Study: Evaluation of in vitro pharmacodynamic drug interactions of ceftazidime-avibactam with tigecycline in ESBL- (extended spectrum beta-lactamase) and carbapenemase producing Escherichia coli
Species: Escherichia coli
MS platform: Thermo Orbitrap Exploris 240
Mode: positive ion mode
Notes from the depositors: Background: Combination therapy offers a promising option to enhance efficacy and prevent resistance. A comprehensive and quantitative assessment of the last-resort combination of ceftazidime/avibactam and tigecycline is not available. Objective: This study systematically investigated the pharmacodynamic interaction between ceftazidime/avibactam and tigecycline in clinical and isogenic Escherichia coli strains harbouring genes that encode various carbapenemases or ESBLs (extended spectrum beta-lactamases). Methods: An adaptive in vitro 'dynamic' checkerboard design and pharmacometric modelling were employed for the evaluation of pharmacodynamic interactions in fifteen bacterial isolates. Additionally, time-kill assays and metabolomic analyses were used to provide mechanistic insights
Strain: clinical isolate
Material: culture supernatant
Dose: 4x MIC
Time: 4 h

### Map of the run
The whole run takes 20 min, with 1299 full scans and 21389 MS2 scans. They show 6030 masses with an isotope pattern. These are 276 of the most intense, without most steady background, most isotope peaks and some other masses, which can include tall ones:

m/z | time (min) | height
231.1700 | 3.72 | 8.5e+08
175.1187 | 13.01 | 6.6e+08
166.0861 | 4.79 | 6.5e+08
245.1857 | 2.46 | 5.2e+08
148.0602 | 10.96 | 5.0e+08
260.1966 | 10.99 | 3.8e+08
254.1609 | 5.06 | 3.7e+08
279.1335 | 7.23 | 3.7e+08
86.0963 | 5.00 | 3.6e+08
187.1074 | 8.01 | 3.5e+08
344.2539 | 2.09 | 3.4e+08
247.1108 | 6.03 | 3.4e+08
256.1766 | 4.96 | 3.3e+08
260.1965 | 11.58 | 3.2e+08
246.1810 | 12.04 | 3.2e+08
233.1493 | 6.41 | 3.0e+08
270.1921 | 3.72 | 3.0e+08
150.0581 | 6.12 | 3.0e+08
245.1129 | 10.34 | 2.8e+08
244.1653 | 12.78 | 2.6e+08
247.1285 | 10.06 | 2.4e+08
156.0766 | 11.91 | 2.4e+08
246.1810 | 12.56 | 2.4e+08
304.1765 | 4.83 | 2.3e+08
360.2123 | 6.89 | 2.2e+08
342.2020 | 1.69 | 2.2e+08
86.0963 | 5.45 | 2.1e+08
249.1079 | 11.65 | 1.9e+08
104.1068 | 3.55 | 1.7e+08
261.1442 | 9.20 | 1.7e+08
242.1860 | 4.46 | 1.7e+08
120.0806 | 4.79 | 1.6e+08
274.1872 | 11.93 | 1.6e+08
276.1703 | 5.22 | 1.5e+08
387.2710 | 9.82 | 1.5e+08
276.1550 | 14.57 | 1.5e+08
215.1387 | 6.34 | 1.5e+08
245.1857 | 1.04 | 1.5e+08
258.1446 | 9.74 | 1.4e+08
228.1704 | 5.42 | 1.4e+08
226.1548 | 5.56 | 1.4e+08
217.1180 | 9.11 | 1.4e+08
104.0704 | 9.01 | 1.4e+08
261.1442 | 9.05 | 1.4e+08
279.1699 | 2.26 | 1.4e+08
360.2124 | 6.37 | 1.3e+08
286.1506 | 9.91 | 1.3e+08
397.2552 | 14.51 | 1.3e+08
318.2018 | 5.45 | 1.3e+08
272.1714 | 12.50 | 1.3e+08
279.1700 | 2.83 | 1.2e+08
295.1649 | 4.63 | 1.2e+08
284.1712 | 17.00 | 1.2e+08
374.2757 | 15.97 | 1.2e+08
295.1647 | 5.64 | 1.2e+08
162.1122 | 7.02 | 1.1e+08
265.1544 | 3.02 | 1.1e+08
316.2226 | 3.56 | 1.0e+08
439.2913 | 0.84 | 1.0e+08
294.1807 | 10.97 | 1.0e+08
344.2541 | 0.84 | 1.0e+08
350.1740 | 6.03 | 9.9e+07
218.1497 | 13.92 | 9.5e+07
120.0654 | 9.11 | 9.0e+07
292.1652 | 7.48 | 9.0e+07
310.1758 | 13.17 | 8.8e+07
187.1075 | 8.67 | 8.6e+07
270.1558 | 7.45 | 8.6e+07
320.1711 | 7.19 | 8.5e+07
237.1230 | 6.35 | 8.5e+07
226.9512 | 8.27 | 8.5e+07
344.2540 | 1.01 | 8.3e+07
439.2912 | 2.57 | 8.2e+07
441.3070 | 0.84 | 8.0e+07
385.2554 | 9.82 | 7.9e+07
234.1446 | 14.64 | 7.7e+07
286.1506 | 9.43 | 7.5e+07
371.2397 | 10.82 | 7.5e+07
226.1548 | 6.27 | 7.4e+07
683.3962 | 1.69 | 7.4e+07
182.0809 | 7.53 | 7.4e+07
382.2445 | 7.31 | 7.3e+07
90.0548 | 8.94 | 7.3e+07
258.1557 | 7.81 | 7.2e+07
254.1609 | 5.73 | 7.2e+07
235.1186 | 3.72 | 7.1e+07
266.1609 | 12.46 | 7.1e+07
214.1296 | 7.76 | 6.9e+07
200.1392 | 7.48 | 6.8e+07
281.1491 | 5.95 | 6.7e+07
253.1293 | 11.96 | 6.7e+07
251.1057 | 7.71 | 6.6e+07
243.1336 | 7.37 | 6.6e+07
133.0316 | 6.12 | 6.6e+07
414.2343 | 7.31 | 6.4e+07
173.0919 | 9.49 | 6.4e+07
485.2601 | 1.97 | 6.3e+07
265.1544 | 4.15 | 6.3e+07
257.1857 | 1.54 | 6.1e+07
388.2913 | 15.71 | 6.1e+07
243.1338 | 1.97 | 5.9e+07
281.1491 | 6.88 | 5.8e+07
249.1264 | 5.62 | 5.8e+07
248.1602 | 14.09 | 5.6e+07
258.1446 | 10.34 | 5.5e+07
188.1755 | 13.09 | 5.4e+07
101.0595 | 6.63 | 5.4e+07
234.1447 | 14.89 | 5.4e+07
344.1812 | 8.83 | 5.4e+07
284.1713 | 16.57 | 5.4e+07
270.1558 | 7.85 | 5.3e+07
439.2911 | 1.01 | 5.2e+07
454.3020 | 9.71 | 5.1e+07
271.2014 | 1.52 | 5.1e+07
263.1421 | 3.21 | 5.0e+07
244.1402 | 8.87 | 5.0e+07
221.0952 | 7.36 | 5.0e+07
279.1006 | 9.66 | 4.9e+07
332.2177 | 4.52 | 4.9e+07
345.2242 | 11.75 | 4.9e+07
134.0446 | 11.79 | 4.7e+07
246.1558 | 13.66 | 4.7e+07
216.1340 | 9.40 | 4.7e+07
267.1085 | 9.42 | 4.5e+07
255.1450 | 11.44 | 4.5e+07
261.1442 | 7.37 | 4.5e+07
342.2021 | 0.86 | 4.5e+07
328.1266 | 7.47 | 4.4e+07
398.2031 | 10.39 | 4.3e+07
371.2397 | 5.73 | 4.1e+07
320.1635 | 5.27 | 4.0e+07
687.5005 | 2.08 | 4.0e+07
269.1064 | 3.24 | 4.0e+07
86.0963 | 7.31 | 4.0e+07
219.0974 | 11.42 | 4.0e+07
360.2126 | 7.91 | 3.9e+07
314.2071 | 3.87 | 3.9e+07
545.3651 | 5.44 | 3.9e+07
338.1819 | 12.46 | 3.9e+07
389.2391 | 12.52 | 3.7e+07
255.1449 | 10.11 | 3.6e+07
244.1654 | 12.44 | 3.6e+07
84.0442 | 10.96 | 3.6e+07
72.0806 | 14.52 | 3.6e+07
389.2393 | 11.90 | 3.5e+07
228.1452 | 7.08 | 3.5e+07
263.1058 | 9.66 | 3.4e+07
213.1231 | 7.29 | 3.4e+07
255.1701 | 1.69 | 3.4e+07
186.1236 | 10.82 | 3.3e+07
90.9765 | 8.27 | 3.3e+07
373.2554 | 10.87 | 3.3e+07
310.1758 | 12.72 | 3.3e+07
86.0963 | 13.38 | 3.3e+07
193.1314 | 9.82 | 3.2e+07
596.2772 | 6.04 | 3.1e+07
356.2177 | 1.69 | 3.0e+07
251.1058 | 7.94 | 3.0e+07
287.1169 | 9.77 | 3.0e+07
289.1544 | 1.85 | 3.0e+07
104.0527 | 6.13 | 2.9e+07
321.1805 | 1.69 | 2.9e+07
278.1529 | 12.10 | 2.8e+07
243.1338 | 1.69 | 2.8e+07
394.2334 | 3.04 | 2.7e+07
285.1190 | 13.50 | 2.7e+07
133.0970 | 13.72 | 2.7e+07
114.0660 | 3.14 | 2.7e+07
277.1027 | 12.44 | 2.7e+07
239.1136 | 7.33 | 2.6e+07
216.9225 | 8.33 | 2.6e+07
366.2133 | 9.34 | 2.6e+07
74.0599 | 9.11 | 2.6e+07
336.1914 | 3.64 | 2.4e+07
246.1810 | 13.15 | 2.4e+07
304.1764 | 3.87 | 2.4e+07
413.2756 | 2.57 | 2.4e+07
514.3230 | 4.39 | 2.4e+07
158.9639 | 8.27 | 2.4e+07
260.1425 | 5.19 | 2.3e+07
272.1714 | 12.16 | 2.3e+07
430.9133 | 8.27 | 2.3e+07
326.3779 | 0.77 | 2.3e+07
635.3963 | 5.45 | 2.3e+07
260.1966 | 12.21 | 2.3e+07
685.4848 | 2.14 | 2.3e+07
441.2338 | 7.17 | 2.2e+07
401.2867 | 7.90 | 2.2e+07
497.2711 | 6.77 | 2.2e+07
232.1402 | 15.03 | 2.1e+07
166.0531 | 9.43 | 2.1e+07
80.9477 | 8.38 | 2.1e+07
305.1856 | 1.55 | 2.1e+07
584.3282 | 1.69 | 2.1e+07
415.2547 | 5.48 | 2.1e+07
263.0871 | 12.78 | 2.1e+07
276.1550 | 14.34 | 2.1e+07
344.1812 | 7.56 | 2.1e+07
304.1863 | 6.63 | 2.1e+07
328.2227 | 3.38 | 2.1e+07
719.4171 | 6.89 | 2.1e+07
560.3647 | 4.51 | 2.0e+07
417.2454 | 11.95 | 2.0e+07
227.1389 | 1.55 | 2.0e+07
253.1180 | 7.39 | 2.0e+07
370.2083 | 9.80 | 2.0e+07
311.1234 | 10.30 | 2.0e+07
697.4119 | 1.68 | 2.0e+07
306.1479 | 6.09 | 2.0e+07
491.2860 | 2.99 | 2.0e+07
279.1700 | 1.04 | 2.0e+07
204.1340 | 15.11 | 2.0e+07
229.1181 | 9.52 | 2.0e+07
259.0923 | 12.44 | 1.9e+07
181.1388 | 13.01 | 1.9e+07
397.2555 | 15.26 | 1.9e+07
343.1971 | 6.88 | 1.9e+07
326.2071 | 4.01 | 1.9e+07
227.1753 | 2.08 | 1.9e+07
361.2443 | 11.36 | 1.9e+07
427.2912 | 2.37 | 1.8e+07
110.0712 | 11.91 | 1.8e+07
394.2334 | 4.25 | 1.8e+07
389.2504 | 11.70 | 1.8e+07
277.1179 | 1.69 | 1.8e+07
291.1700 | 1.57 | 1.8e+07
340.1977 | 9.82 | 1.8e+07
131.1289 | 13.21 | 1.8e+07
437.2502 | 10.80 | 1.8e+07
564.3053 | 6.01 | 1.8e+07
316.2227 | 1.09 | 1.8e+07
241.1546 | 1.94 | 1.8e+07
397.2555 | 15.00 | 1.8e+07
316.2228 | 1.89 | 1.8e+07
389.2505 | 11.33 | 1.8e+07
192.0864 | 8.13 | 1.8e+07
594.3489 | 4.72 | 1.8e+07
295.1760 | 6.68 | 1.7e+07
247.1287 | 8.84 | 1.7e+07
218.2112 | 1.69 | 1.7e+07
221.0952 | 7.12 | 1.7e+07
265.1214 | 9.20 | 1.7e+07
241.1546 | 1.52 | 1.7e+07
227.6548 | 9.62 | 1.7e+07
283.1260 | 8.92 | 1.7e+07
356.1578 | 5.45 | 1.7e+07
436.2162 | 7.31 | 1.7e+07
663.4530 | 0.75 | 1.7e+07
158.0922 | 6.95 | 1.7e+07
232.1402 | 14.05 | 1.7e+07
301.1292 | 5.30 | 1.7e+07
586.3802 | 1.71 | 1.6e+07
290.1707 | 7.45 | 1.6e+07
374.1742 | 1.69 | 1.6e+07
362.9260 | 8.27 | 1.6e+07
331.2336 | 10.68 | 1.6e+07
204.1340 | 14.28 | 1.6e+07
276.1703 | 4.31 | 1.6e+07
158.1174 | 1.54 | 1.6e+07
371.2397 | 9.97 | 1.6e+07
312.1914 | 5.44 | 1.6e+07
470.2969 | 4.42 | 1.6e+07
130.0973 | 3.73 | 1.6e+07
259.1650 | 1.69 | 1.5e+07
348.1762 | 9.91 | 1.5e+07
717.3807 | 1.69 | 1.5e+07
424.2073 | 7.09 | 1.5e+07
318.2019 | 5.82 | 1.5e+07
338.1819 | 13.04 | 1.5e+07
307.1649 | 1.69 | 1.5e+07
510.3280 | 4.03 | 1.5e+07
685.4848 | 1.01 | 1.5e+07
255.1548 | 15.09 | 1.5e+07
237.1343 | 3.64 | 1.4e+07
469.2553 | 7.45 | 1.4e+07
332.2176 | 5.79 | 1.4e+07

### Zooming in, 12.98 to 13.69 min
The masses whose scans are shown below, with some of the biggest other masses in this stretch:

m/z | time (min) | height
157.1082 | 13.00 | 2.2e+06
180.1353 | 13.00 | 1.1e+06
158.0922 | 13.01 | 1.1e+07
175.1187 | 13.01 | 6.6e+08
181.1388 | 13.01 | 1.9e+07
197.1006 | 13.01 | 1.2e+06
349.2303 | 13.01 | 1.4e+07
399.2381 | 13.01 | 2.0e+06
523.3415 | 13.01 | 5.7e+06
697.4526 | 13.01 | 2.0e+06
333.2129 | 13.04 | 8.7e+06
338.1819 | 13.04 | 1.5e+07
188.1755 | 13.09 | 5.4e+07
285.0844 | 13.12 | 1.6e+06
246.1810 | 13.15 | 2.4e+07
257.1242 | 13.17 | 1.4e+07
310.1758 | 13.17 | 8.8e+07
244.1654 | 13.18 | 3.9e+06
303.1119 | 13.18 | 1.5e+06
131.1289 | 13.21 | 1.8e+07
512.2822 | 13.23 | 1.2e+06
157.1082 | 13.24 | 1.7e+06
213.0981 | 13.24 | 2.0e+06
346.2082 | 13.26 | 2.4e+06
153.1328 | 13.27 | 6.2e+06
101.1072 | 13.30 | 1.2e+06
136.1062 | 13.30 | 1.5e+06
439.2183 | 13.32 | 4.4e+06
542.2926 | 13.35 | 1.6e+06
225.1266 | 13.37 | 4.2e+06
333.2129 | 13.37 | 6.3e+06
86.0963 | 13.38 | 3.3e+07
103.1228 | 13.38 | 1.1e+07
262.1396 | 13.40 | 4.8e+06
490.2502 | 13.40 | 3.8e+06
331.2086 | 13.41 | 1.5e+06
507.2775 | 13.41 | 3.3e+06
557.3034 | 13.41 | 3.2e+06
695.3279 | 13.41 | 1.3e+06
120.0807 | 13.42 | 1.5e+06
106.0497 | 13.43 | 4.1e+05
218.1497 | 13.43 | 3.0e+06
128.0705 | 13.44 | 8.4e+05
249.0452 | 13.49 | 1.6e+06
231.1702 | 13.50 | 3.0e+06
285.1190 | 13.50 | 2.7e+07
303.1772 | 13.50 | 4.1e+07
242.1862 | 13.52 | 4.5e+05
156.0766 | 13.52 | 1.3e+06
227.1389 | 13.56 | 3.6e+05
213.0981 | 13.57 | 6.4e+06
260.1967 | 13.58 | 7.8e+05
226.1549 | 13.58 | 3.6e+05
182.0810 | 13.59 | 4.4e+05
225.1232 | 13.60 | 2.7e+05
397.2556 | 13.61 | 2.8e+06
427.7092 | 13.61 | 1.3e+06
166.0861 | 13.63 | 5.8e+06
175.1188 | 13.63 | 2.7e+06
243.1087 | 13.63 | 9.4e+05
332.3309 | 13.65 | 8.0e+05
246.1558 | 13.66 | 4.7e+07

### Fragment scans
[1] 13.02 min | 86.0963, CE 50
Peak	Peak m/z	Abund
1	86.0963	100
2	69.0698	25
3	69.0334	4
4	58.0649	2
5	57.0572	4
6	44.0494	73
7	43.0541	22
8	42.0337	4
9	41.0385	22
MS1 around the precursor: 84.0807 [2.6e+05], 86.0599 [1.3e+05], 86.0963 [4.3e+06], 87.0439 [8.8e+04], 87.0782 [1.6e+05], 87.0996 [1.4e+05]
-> The ion is C5H12N+. Estimated probability 1.00.

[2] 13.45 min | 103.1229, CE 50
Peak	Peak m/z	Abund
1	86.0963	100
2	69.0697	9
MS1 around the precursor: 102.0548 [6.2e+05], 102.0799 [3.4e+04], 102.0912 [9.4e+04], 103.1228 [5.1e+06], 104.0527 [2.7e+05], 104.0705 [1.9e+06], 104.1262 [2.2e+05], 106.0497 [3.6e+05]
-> C5H14N2, seen as [M+H]+; assigned to Cadaverine, NCCCCCN. Estimated probability 0.91. Likely class: Organonitrogen compounds.
Structure candidates for C5H14N2 [M+H]+, most likely first: Cadaverine, NCCCCCN: 91%; something else: 9%

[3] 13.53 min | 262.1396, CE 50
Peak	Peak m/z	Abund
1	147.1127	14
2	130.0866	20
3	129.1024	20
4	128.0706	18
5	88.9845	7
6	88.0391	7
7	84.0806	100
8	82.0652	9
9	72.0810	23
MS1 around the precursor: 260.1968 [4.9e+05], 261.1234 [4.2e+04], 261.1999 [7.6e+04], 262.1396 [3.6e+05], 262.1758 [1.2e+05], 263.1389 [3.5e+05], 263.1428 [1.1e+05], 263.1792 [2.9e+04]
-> Level 3: C10H19N3O5 | [M+H]+ | Alpha-Aspartyl-lysine or isomer | NCCCCC(NC(=O)C(N)CC(=O)O)C(=O)O. Class: Organic acids and derivatives > Carboxylic acids and derivatives.

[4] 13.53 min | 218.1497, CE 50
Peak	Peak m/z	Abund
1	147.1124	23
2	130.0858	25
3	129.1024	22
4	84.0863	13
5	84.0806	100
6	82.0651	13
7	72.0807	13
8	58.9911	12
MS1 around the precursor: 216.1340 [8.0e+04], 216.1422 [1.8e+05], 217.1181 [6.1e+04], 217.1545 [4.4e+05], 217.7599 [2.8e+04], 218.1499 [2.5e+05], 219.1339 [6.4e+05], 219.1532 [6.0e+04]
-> The ion is C9H20N3O3+. Estimated probability 0.99. Likely class: Carboxylic acids and derivatives.

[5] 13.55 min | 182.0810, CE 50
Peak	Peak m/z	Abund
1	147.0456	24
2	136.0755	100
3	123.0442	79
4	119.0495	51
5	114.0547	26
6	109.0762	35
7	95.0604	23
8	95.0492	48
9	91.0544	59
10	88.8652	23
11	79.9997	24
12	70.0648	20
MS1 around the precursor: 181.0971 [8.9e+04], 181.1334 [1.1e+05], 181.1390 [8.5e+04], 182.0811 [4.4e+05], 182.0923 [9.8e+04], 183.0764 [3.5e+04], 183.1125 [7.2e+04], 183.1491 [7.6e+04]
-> Tentative: Tyrosine (C9H11NO3, [M+H]+), NC(Cc1ccc(O)cc1)C(=O)O, or a close isomer. Belongs to Organic acids and derivatives / Carboxylic acids and derivatives.

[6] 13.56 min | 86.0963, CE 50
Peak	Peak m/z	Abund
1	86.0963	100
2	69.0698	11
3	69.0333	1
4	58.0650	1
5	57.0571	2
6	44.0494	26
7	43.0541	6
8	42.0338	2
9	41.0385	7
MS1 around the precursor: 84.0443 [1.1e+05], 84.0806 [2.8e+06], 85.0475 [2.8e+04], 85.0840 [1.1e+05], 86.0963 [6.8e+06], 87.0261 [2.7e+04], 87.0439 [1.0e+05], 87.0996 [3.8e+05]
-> Appears at about the same time as scan 2, and together they fit one molecule, C5H14N2, as [M+H]+ there and [M+H-NH3]+ here. So this ion is probably C5H12N+.

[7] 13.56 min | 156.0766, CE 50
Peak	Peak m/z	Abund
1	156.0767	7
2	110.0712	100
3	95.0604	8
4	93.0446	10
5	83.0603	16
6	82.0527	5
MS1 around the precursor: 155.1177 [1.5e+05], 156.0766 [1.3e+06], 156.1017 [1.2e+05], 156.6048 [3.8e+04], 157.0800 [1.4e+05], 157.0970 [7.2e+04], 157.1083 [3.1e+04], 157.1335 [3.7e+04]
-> C6H9N3O2, seen as [M+H]+. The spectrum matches histidine, NC(Cc1cnc[nH]1)C(=O)O (MSI level 2). Regioisomers cannot be ruled out by MS2.

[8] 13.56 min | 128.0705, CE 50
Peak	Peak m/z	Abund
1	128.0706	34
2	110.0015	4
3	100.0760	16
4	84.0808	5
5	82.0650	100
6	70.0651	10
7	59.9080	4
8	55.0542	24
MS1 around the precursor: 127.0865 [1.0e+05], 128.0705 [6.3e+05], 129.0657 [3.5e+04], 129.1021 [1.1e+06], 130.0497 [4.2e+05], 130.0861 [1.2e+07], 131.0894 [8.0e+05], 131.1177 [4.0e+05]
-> The ion is C6H10NO2+. Estimated probability 1.00.

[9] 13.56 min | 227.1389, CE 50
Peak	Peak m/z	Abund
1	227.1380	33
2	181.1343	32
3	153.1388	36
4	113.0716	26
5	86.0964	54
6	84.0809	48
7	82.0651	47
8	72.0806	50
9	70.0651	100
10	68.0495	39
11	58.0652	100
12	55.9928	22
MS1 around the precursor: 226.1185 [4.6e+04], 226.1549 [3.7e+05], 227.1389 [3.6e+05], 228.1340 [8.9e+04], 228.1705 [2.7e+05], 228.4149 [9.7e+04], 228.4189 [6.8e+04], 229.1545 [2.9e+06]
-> C11H19N2O3+; most likely C11H18N2O3 as [M+H]+. No structure assigned. Estimated probability 0.96.
Structure candidates for C11H18N2O3 [M+H]+, most likely first: cyclo(L-Leu-L-4-Hyp), CC(C)CC1NC(=O)C2CC(O)CN2C1=O: 12%; CC(C)CC1NC(=O)C2C(O)CCN2C1=O: 10%; CCC(C)C1NC(=O)C2C(O)CCN2C1=O: 7%; CCC(C)C1NC(=O)C2CCC(O)N2C1=O: 4%; Staphyloamide A, CCC(C)C1NC(=O)C2(O)CCCN2C1=O: 4%; something else: 63%

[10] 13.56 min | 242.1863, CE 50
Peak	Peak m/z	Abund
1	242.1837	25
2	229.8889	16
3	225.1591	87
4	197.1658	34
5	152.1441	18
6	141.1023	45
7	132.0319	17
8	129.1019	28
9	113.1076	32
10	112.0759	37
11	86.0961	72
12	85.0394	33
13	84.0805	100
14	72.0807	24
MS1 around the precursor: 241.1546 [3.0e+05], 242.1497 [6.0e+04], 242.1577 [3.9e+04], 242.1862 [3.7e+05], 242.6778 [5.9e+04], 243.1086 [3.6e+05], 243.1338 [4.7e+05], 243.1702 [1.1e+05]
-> C12H24N3O2+; most likely C12H23N3O2 as [M+H]+. No structure assigned. Estimated probability 0.74.
Structure candidates for C12H23N3O2 [M+H]+, most likely first: 3-(4-aminobutyl)-6-(2-methylpropyl)piperazine-2,5-dione, CC(C)CC1NC(=O)C(CCCCN)NC1=O: 23%; 3-(4-aminobutyl)-6-[(2S)-butan-2-yl]piperazine-2,5-dione, CCC(C)C1NC(=O)C(CCCCN)NC1=O (in silico): 4%; something else: 73%

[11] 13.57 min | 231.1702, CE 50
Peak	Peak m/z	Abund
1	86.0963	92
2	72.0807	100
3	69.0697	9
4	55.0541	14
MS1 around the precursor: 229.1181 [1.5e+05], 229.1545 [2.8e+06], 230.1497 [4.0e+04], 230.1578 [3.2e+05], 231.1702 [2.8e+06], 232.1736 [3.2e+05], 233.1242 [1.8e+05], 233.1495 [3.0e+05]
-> Formula C11H22N2O3, ion [M+H]+. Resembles ValylIsoleucine (C(C)(C)C(N)C(=O)NC(C(=O)O)C(C)CC) but not peak for peak; possibly an isomer. The spectrum does not separate it from Leucylvaline (CC(C)CC(N)C(=O)NC(C(=O)O)C(C)C). Class: Organic acids and derivatives / Carboxylic acids and derivatives.

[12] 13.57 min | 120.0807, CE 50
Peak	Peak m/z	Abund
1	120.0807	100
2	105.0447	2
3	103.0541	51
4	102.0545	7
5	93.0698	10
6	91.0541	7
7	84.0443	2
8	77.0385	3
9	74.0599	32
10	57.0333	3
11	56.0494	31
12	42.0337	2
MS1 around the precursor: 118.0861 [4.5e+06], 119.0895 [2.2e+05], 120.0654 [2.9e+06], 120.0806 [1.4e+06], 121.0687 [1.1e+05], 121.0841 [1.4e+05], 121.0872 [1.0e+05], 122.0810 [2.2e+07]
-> The ion is C8H10N+. Possibly formed in the source. Estimated probability 1.00.

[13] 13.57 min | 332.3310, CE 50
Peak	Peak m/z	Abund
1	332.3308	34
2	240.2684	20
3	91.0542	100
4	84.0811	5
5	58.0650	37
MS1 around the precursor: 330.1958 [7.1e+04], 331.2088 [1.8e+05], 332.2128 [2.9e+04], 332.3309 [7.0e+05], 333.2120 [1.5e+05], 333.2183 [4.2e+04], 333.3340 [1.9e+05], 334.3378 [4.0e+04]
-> The ion is C23H42N+. Estimated probability 1.00.

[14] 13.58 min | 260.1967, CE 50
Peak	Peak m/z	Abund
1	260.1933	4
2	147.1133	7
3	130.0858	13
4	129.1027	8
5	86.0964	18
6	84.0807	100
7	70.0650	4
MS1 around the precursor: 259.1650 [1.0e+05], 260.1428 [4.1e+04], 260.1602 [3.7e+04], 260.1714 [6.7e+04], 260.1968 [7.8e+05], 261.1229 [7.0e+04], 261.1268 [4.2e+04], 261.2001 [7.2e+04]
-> H-Lys-Leu-OH, C12H25N3O3, [M+H]+, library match (level 2). SMILES CC(C)CC(NC(=O)C(N)CCCCN)C(=O)O Could also be Lysyl-Isoleucine (CCC(C)C(NC(=O)C(N)CCCCN)C(=O)O).

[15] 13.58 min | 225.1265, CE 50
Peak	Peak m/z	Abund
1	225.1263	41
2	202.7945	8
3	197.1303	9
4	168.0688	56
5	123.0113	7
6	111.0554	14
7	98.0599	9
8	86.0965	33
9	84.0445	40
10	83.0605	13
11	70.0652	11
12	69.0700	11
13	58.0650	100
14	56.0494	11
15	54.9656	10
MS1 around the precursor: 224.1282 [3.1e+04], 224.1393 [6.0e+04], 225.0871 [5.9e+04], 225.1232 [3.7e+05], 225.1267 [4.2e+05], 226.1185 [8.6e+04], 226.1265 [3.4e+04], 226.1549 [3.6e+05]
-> The ion is C8H21N2O3S+. Estimated probability 1.00.

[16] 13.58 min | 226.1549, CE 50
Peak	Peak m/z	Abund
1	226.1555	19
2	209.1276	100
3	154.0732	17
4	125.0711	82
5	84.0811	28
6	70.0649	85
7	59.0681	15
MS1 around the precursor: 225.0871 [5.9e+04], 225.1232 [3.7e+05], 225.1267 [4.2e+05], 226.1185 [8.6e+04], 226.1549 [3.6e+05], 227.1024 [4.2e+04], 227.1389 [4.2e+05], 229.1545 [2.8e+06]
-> C11H20N3O2+; most likely C11H19N3O2 as [M+H]+. No structure assigned. Estimated probability 0.82. Likely class: Carboxylic acids and derivatives.

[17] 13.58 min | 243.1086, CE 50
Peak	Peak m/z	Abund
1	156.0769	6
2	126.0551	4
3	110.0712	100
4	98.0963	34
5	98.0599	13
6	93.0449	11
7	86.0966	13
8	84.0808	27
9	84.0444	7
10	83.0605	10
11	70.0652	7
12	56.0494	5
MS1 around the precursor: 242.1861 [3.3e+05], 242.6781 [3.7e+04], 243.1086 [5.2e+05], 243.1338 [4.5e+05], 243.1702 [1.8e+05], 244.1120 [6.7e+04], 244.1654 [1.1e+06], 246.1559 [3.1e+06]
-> The ion is C9H15N4O4+. Estimated probability 1.00. Likely class: Carboxylic acids and derivatives.

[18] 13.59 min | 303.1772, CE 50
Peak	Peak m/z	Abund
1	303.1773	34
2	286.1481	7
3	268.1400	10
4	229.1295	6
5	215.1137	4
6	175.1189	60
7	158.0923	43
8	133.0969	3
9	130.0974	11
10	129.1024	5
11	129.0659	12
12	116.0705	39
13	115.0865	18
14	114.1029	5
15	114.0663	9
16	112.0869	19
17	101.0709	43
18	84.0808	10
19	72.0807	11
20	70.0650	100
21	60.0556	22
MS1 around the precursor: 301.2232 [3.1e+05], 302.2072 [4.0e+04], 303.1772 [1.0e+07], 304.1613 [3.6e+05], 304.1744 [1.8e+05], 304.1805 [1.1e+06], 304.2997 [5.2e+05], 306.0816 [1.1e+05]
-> The ion is C11H23N6O4+. Estimated probability 1.00. Likely class: Polypeptides.

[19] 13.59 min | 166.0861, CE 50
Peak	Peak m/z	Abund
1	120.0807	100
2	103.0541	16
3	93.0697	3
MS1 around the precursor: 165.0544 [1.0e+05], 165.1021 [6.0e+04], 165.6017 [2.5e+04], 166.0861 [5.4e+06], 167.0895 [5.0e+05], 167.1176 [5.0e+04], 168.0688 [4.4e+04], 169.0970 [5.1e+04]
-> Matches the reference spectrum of Phenylalanine. Formula C9H11NO2, ion [M+H]+, structure NC(Cc1ccccc1)C(=O)O. Regioisomers cannot be ruled out by MS2. Belongs to Organic acids and derivatives > Carboxylic acids and derivatives.

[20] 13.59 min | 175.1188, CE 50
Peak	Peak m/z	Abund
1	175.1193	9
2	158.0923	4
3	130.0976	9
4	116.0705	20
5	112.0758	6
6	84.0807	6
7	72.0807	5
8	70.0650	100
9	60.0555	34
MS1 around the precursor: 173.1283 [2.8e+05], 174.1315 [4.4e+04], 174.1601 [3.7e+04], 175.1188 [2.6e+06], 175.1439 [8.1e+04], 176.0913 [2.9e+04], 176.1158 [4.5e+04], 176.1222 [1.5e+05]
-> C6H14N4O2, seen as [M+H]+. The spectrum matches Arginine, N=C(N)NCCCC(N)C(=O)O (MSI level 2). Class: Organic acids and derivatives > Carboxylic acids and derivatives.

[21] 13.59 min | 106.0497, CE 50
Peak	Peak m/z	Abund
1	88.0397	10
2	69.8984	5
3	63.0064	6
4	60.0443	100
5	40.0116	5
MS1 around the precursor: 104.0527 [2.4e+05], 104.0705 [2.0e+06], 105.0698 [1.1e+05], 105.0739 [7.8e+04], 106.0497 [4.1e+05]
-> C3H8NO3+; most likely C3H7NO3 as [M+H]+. No structure assigned. Estimated probability 0.99. Likely class: Carboxylic acids and derivatives.
Structure candidates for C3H7NO3 [M+H]+, most likely first: SERINE, NC(CO)C(=O)O: 26%; [(1S)-1-carboxyethyl]-oxidoazanium, CC([NH2+][O-])C(=O)O: 5%; something else: 69%

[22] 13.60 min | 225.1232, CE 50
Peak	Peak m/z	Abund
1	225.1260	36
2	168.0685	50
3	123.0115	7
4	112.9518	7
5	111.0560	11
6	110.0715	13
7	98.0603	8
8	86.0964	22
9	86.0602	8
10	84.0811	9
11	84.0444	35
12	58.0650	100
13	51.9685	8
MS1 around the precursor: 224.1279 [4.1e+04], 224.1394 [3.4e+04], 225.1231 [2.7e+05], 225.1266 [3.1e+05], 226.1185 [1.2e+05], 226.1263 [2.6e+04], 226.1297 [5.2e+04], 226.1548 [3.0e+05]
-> The ion is C11H17N2O3+. Estimated probability 0.99.

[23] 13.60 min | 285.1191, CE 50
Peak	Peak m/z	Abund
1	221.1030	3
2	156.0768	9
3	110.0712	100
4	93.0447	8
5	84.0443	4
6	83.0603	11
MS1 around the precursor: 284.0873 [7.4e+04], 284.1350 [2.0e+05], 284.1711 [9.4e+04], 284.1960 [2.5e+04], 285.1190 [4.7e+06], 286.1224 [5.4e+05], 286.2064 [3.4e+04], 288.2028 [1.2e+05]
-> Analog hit: N-Acetylhistidine | CC(=O)NC(Cc1cnc[nH]1)C(=O)O | [M+H]+ | delta +87.0320 | +C3H5NO2. That gives C11H16N4O5 ([M+H]+). The formula is firmer than the structure.

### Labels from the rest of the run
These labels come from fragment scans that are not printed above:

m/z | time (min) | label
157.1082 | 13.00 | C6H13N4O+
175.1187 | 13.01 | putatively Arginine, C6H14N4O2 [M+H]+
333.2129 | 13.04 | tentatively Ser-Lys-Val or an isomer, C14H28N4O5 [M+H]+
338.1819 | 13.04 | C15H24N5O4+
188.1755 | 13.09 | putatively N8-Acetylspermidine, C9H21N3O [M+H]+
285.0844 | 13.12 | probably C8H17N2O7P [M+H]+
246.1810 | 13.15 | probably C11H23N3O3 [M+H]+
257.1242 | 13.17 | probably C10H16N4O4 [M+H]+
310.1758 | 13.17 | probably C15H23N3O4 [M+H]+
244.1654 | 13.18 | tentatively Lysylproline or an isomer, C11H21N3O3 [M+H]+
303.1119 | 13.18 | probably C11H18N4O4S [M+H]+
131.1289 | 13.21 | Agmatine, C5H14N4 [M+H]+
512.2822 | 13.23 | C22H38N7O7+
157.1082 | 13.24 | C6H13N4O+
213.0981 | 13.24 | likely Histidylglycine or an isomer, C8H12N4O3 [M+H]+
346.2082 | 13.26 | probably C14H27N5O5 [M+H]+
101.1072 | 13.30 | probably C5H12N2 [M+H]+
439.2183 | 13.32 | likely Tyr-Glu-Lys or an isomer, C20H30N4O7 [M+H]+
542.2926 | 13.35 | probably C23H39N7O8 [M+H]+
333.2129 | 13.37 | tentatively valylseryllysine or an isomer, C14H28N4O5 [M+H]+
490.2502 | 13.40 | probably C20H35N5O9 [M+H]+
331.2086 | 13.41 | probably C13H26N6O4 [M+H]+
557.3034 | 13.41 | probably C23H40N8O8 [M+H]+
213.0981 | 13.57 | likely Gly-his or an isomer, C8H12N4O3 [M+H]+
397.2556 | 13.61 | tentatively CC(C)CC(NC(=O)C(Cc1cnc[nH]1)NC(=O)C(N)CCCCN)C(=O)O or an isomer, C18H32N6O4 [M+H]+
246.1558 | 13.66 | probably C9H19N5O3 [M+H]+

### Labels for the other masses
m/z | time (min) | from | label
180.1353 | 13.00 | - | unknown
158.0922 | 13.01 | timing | probably [M+H-NH3]+ of the molecule that gives 175.1187 (putatively Arginine)
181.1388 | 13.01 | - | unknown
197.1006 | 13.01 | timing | probably [M+Na]+ of the molecule that gives 175.1187 (putatively Arginine)
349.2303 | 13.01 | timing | probably [2M+H]+ of the molecule that gives 175.1187 (putatively Arginine)
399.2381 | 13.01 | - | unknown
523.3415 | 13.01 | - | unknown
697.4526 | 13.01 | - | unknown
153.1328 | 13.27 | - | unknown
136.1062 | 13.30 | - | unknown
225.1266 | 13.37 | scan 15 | C8H21N2O3S+
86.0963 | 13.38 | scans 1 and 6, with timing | probably [M+H-NH3]+ of the molecule that gives 103.1228 (Cadaverine)
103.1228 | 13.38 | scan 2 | Cadaverine, C5H14N2 [M+H]+
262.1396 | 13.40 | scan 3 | tentatively Alpha-Aspartyl-lysine or an isomer, C10H19N3O5 [M+H]+
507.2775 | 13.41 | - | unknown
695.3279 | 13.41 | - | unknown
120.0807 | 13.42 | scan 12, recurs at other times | C8H10N+ (perhaps background, or a peak's tail)
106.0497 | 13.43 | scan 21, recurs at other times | probably C3H7NO3 [M+H]+ (perhaps background, or a peak's tail)
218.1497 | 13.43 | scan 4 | C9H20N3O3+
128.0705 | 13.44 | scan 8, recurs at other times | C6H10NO2+ (perhaps background, or a peak's tail)
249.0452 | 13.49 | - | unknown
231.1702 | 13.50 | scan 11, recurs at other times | tentatively ValylIsoleucine or an isomer, C11H22N2O3 [M+H]+ (perhaps background, or a peak's tail)
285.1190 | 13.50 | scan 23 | probably C11H16N4O5 [M+H]+
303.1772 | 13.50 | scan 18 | C11H23N6O4+
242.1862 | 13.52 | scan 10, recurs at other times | probably C12H23N3O2 [M+H]+ (perhaps background, or a peak's tail)
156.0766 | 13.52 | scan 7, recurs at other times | putatively histidine, C6H9N3O2 [M+H]+ (perhaps background, or a peak's tail)
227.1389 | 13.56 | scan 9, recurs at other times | probably C11H18N2O3 [M+H]+ (perhaps background, or a peak's tail)
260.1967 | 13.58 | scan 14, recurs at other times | putatively H-Lys-Leu-OH or an isomer, C12H25N3O3 [M+H]+ (perhaps background, or a peak's tail)
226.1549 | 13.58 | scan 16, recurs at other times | probably C11H19N3O2 [M+H]+ (perhaps background, or a peak's tail)
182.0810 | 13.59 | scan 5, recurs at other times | tentatively Tyrosine or an isomer, C9H11NO3 [M+H]+ (perhaps background, or a peak's tail)
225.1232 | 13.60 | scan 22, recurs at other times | C11H17N2O3+ (perhaps background, or a peak's tail)
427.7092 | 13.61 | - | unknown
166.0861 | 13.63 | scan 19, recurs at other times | putatively Phenylalanine, C9H11NO2 [M+H]+ (perhaps background, or a peak's tail)
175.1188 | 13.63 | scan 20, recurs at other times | putatively Arginine, C6H14N4O2 [M+H]+ (perhaps background, or a peak's tail)
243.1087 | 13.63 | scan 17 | C9H15N4O4+
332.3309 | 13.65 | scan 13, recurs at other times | C23H42N+ (perhaps background, or a peak's tail)

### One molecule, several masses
- At 13.01 min, 4 masses probably come from one molecule, putatively Arginine (C6H14N4O2): 175.1187 [M+H]+, 197.1006 [M+Na]+, 349.2303 [2M+H]+ and 158.0922 [M+H-NH3]+.
- At 13.38 min, 2 masses probably come from one molecule, Cadaverine (C5H14N2): 103.1228 [M+H]+ and 86.0963 [M+H-NH3]+.